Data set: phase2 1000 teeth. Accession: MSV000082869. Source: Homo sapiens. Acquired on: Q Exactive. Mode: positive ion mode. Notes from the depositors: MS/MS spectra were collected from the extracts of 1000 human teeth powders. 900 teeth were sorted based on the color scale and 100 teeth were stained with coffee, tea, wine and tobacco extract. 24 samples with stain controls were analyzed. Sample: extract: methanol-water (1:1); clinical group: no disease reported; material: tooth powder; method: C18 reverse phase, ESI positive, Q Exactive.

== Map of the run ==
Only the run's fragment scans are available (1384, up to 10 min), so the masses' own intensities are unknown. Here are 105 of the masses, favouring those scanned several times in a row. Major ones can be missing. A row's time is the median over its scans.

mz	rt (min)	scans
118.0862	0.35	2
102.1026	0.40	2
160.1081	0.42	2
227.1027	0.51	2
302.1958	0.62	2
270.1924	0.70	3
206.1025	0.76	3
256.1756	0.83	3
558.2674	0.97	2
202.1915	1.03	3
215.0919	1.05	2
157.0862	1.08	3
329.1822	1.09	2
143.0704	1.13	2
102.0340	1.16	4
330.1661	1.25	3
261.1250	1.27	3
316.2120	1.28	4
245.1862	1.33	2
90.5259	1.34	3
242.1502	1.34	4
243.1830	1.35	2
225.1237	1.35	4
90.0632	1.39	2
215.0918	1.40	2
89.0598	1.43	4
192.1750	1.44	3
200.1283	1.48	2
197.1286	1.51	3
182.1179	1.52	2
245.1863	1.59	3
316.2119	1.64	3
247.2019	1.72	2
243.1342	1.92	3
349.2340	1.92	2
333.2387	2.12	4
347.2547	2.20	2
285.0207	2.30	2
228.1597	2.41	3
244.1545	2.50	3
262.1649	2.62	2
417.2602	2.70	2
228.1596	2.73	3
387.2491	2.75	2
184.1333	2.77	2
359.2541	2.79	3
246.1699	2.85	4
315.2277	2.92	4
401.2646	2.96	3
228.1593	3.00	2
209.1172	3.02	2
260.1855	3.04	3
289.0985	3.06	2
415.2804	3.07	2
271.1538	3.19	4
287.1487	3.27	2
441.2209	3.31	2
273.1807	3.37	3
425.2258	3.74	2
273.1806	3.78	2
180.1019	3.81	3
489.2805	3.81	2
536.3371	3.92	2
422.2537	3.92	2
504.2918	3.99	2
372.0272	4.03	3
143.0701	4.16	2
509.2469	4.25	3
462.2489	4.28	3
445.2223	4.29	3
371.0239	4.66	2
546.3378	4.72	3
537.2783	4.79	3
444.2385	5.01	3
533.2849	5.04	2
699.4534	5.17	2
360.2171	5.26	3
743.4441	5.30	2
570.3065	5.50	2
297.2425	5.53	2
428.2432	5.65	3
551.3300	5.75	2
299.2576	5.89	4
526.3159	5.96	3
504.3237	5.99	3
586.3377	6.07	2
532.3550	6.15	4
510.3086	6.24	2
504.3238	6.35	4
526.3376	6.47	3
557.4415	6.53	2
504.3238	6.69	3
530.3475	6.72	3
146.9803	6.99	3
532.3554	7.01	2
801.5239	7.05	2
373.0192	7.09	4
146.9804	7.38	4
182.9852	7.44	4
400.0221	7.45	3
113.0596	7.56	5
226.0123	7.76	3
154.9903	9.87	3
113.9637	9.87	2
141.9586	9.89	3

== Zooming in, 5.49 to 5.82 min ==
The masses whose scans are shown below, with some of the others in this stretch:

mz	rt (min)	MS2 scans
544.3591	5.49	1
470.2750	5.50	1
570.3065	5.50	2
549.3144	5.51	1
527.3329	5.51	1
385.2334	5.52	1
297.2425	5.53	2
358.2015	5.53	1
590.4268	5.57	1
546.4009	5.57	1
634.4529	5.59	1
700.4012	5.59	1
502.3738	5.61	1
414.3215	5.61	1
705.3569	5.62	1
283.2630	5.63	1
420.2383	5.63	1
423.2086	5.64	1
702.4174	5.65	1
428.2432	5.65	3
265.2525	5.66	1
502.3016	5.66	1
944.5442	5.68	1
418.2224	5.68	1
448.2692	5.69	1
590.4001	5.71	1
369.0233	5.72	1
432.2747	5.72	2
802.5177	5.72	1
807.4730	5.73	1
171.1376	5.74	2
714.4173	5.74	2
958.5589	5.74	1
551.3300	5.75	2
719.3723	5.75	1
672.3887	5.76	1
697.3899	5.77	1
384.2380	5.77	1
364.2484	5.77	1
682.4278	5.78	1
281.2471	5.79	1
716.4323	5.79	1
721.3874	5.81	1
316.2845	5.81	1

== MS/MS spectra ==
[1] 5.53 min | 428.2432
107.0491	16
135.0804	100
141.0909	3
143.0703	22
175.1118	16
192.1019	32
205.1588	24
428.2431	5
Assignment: Composition C25H34NO5+; not identified further. (p = 0.98).
Annotated peaks: 107.0491 = C7H7O+; 135.0804 = C9H11O+; 143.0703 = C7H11O3+; 175.1118 = C12H15O+; 192.1019 = C11H14NO2+; 205.1588 = C14H21O+; 428.2431 = C25H34NO5+ precursor

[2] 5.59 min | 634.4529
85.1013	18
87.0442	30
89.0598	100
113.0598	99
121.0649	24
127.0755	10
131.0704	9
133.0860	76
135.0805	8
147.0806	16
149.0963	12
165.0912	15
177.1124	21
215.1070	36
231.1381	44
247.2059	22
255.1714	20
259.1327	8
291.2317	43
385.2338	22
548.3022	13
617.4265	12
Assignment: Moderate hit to Nonoxynol-9, CCCCCCCCCc1ccc(OCCOCCOCCOCCOCCOCCOCCOCCOCCO)cc1; C33H60O10 as [M+NH4]+. The formula is firmer than the structure.
Annotated peaks: 85.1013 = C6H13+; 87.0442 = C4H7O2+; 89.0598 = C4H9O2+; 121.0649 = C8H9O+; 131.0704 = C6H11O3+; 133.0860 = C6H13O3+; 135.0805 = C9H11O+; 147.0806 = C10H11O+; 149.0963 = C10H13O+; 165.0912 = C10H13O2+; 177.1124 = C8H17O4+; 247.2059 = C17H27O+; 291.2317 = C19H31O2+; 617.4265 = C33H61O10+ (loss of NH3)

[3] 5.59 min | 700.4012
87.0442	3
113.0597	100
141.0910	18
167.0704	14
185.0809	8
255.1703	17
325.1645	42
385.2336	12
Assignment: Candidate ion formulas, none certain: C34H58N3O12+ 0.13. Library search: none.

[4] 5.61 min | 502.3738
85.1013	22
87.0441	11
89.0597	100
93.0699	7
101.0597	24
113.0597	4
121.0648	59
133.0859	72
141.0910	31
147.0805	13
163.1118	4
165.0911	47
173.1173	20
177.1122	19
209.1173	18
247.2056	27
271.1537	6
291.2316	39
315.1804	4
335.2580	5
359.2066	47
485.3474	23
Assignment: C27H52NO7+; most likely C27H48O7 as [M+NH4]+. No structure assigned. (p = 0.99). Likely class: Benzene and substituted derivatives.
Annotated peaks: 85.1013 = C6H13+; 87.0441 = C4H7O2+; 93.0699 = C7H9+; 101.0597 = C5H9O2+; 113.0597 = C6H9O2+; 121.0648 = C8H9O+; 141.0910 = C8H13O2+; 147.0805 = C10H11O+; 163.1118 = C11H15O+; 165.0911 = C10H13O2+; 173.1173 = C9H17O3+; 209.1173 = C12H17O3+; 247.2056 = C17H27O+; 271.1537 = C14H23O5+; 315.1804 = C16H27O6+; 359.2066 = C18H31O7+; 485.3474 = C27H49O7+ (loss of NH3)
Possible structures for C27H48O7 [M+NH4]+ (probability): 21% CCCCCCC(C)(C)c1ccc(OCCOCCOCCOCCOCCOCCO)cc1; 14% CCCCCCCCCc1ccc(OCCOCCOCCOCCOCCOCCO)cc1; 65% none of these

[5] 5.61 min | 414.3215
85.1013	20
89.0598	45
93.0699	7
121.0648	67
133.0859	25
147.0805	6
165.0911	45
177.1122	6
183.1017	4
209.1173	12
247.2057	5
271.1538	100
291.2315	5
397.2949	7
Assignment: C23H44NO5+; most likely C23H40O5 as [M+NH4]+. No structure assigned. (p = 1.00).
Annotated peaks: 85.1013 = C6H13+; 93.0699 = C7H9+; 121.0648 = C8H9O+; 147.0805 = C10H11O+; 165.0911 = C10H13O2+; 183.1017 = C10H15O3+; 209.1173 = C12H17O3+; 271.1538 = C14H23O5+; 397.2949 = C23H41O5+ (loss of NH3)

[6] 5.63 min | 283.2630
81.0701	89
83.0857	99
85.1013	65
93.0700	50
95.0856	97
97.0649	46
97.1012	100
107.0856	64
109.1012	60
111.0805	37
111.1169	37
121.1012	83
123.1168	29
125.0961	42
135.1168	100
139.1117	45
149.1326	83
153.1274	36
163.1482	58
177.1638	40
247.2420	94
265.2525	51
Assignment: Composition C18H35O2+; not identified further. (p = 1.00).
Annotated peaks: 81.0701 = C6H9+; 83.0857 = C6H11+; 85.1013 = C6H13+; 93.0700 = C7H9+; 95.0856 = C7H11+; 97.0649 = C6H9O+; 97.1012 = C7H13+; 107.0856 = C8H11+; 109.1012 = C8H13+; 111.0805 = C7H11O+; 111.1169 = C8H15+; 121.1012 = C9H13+; 123.1168 = C9H15+; 125.0961 = C8H13O+; 135.1168 = C10H15+; 139.1117 = C9H15O+; 149.1326 = C11H17+; 153.1274 = C10H17O+; 247.2420 = C18H31+ (loss of 2 H2O); 265.2525 = C18H33O+ (loss of H2O)

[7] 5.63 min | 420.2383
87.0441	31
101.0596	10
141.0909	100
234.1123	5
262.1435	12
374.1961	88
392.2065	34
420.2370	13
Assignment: Tentative composition C23H34NO6+. (p = 0.81).
Annotated peaks: 87.0441 = C4H7O2+; 101.0596 = C5H9O2+; 141.0909 = C8H13O2+; 234.1123 = C13H16NO3+; 262.1435 = C15H20NO3+; 374.1961 = C21H28NO5+ (loss of C2H6O); 392.2065 = C21H30NO6+ (loss of C2H4); 420.2370 = C23H34NO6+ precursor

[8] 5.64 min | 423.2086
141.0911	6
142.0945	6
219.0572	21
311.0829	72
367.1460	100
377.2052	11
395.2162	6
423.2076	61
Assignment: Tentatively 2,6-ditert-butyl-4-diphenylphosphoryloxyphenol, CC(C)(C)c1cc(OP(=O)(c2ccccc2)c2ccccc2)cc(C(C)(C)C)c1O or a related isomer (C26H31O3P, [M+H]+). (p = 0.50). Likely class: Benzene and substituted derivatives.
Annotated peaks: 311.0829 = C18H16O3P+; 367.1460 = C22H24O3P+ (loss of C4H8); 423.2076 = C26H32O3P+ precursor
Possible structures for C26H31O3P [M+H]+ (probability): 37% 2,6-ditert-butyl-4-diphenylphosphoryloxyphenol, CC(C)(C)c1cc(OP(=O)(c2ccccc2)c2ccccc2)cc(C(C)(C)C)c1O; 63% none of these

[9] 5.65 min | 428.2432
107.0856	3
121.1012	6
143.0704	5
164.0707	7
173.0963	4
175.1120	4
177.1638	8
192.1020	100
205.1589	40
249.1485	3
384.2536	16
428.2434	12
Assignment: Composition C25H34NO5+; not identified further. (p = 0.98).
Annotated peaks: 121.1012 = C9H13+; 143.0704 = C7H11O3+; 164.0707 = C9H10NO2+; 173.0963 = C12H13O+; 177.1638 = C13H21+; 192.1020 = C11H14NO2+; 205.1589 = C14H21O+; 384.2536 = C24H34NO3+ (loss of CO2); 428.2434 = C25H34NO5+ precursor
Possible structures for C25H33NO5 [M+H]+ (probability): 10% CC1=CCCC2(C)OC2C2OC(=O)C(CN(C)CC(=O)OCc3ccccc3)C2CC1; 4% CC1CCCC2(C)CC3OC(=O)C(CN(C)CC4COc5ccccc5O4)C3C3OC132 (in silico); 3% COc1ccc(C(=O)CN(C)CC2C(=O)OC3CC4(C)CCCC(C)C45OC5C32)cc1 (in silico); 83% none of these

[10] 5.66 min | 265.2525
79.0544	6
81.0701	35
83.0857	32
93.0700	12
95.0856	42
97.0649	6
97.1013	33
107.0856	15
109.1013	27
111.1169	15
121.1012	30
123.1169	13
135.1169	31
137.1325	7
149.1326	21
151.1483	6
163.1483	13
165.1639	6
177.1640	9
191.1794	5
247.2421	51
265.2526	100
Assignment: Composition C18H33O+; not identified further. (p = 1.00). Likely class: Fatty Acyls.
Annotated peaks: 79.0544 = C6H7+; 81.0701 = C6H9+; 83.0857 = C6H11+; 93.0700 = C7H9+; 95.0856 = C7H11+; 97.0649 = C6H9O+; 97.1013 = C7H13+; 107.0856 = C8H11+; 109.1013 = C8H13+; 111.1169 = C8H15+; 121.1012 = C9H13+; 123.1169 = C9H15+; 135.1169 = C10H15+; 137.1325 = C10H17+; 149.1326 = C11H17+; 151.1483 = C11H19+; 163.1483 = C12H19+; 165.1639 = C12H21+; 177.1640 = C13H21+ (loss of C5H12O); 191.1794 = C14H23+ (loss of C4H10O); 247.2421 = C18H31+ (loss of H2O); 265.2526 = C18H33O+ precursor

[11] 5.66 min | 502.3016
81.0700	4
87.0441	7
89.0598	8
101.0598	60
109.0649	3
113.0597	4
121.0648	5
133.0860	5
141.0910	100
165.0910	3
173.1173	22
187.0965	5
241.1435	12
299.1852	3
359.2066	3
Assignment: Tentative composition C25H44NO9+. (p = 0.80).
Annotated peaks: 87.0441 = C4H7O2+; 89.0598 = C4H9O2+; 101.0598 = C5H9O2+; 121.0648 = C8H9O+; 133.0860 = C6H13O3+; 141.0910 = C8H13O2+; 173.1173 = C9H17O3+; 187.0965 = C9H15O4+; 241.1435 = C13H21O4+

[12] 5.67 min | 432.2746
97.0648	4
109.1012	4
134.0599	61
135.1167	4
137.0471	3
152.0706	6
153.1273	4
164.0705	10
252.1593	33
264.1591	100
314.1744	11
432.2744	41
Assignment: Composition C25H38NO5+; not identified further. (p = 0.97).
Annotated peaks: 109.1012 = C8H13+; 134.0599 = C8H8NO+; 152.0706 = C8H10NO2+; 164.0705 = C9H10NO2+; 252.1593 = C14H22NO3+; 264.1591 = C15H22NO3+; 314.1744 = C19H24NO3+; 432.2744 = C25H38NO5+ precursor

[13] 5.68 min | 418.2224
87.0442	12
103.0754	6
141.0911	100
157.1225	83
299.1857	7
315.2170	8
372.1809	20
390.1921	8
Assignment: Tentative composition C23H32NO6+. (p = 0.79).
Annotated peaks: 87.0442 = C4H7O2+; 103.0754 = C5H11O2+; 141.0911 = C8H13O2+; 157.1225 = C9H17O2+; 299.1857 = C16H27O5+; 372.1809 = C21H26NO5+ (loss of C2H6O); 390.1921 = C21H28NO6+ (loss of C2H4)

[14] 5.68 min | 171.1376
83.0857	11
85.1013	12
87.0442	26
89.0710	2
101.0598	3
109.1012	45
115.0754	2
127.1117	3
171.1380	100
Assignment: C10H19O2+; most likely C10H18O2 as [M+H]+. No structure assigned. (p = 0.92).
Annotated peaks: 83.0857 = C6H11+ (loss of C4H8O2); 85.1013 = C6H13+ (loss of C4H6O2); 87.0442 = C4H7O2+ (loss of C6H12); 101.0598 = C5H9O2+ (loss of C5H10); 109.1012 = C8H13+ (loss of C2H6O2); 115.0754 = C6H11O2+ (loss of C4H8); 127.1117 = C8H15O+ (loss of C2H4O); 171.1380 = C10H19O2+ precursor

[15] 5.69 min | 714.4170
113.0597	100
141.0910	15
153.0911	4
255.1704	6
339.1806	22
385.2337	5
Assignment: Candidate ion formulas, none certain: C35H60N3O12+ 0.11. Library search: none.

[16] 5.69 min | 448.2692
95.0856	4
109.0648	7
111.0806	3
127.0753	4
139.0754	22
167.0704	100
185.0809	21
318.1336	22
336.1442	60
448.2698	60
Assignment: C25H38NO6+; most likely C25H37NO6 as [M+H]+. No structure assigned. (p = 0.75).
Annotated peaks: 95.0856 = C7H11+; 109.0648 = C7H9O+; 127.0753 = C7H11O2+; 139.0754 = C8H11O2+; 167.0704 = C9H11O3+; 185.0809 = C9H13O4+; 318.1336 = C17H20NO5+; 336.1442 = C17H22NO6+; 448.2698 = C25H38NO6+ precursor

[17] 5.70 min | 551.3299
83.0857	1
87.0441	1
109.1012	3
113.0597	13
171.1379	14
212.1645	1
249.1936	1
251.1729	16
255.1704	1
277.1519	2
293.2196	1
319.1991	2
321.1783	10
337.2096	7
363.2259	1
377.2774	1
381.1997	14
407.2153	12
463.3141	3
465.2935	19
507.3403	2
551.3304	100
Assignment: Losses from the precursor: CO2 to 507.3403. Low-mass fragments fit 109.1012 C8H13+, 83.0857 C6H11+. Formula: undetermined. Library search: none.

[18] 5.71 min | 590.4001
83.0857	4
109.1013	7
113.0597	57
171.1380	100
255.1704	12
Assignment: Low-mass fragments fit 109.1013 C8H13+. Candidate ion formulas, none certain: C29H56N3O9+ 0.17. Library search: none.

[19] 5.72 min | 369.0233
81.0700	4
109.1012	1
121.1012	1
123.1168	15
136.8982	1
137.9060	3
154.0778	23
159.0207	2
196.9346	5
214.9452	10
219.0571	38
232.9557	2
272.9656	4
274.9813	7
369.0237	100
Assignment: Low-mass fragments fit 123.1168 C9H15+, 81.0700 C6H9+. Formula: undetermined. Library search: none.

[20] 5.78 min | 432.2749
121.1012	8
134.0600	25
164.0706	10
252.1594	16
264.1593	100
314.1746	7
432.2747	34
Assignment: Composition C25H38NO5+; not identified further. (p = 0.97).
Annotated peaks: 121.1012 = C9H13+; 134.0600 = C8H8NO+; 164.0706 = C9H10NO2+; 252.1594 = C14H22NO3+; 264.1593 = C15H22NO3+; 314.1746 = C19H24NO3+; 432.2747 = C25H38NO5+ precursor

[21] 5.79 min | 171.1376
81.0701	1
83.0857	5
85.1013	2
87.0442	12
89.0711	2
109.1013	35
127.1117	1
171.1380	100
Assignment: C10H19O2+; most likely C10H18O2 as [M+H]+. No structure assigned. (p = 0.91).
Annotated peaks: 83.0857 = C6H11+ (loss of C4H8O2); 85.1013 = C6H13+ (loss of C4H6O2); 87.0442 = C4H7O2+ (loss of C6H12); 109.1013 = C8H13+ (loss of C2H6O2); 127.1117 = C8H15O+ (loss of C2H4O); 171.1380 = C10H19O2+ precursor

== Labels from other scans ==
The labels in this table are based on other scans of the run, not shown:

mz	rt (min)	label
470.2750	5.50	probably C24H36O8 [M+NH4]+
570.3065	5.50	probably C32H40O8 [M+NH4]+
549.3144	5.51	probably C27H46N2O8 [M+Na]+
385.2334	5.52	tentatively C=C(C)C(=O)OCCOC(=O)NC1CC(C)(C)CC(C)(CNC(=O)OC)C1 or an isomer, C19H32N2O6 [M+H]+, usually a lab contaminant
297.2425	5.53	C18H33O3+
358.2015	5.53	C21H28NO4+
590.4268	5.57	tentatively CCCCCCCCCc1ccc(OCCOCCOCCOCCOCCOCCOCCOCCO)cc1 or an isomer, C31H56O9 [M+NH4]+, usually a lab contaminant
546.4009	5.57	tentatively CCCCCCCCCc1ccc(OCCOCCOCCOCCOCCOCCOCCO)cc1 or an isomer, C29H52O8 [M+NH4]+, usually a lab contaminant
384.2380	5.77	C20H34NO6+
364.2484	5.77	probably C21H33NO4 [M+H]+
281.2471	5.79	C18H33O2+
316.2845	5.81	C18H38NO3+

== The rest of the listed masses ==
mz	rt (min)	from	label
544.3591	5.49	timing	probably [M+NH4]+ of the molecule that gives 549.3144 (C27H46N2O8)
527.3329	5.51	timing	probably [M+H]+ of the molecule that gives 549.3144 (C27H46N2O8)
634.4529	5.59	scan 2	tentatively Nonoxynol-9 or an isomer, C33H60O10 [M+NH4]+, usually a lab contaminant
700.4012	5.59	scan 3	unknown
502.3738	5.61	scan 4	probably C27H48O7 [M+NH4]+, in a PEG-type series, so probably a contaminant
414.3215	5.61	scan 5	probably C23H40O5 [M+NH4]+
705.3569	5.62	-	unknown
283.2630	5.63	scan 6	C18H35O2+
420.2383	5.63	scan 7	tentatively C23H34NO6+
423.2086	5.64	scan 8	tentatively 2,6-ditert-butyl-4-diphenylphosphoryloxyphenol or an isomer, C26H31O3P [M+H]+
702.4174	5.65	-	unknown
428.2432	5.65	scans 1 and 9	C25H34NO5+
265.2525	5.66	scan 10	C18H33O+
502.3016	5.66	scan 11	tentatively C25H44NO9+
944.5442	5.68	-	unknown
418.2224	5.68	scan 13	tentatively C23H32NO6+
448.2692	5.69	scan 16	probably C25H37NO6 [M+H]+
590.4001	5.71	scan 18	unknown
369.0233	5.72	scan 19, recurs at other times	unknown (perhaps background, or a peak's tail)
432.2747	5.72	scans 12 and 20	C25H38NO5+
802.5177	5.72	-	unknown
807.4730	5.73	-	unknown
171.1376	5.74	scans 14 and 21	probably C10H18O2 [M+H]+
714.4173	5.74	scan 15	unknown
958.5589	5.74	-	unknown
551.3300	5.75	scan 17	unknown
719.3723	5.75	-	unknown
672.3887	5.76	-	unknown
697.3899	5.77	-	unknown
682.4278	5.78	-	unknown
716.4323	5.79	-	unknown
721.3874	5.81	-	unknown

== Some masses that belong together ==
- At 5.51 min, 3 masses probably come from one molecule, C27H46N2O8: 549.3144 [M+Na]+, 527.3329 [M+H]+ and 544.3591 [M+NH4]+.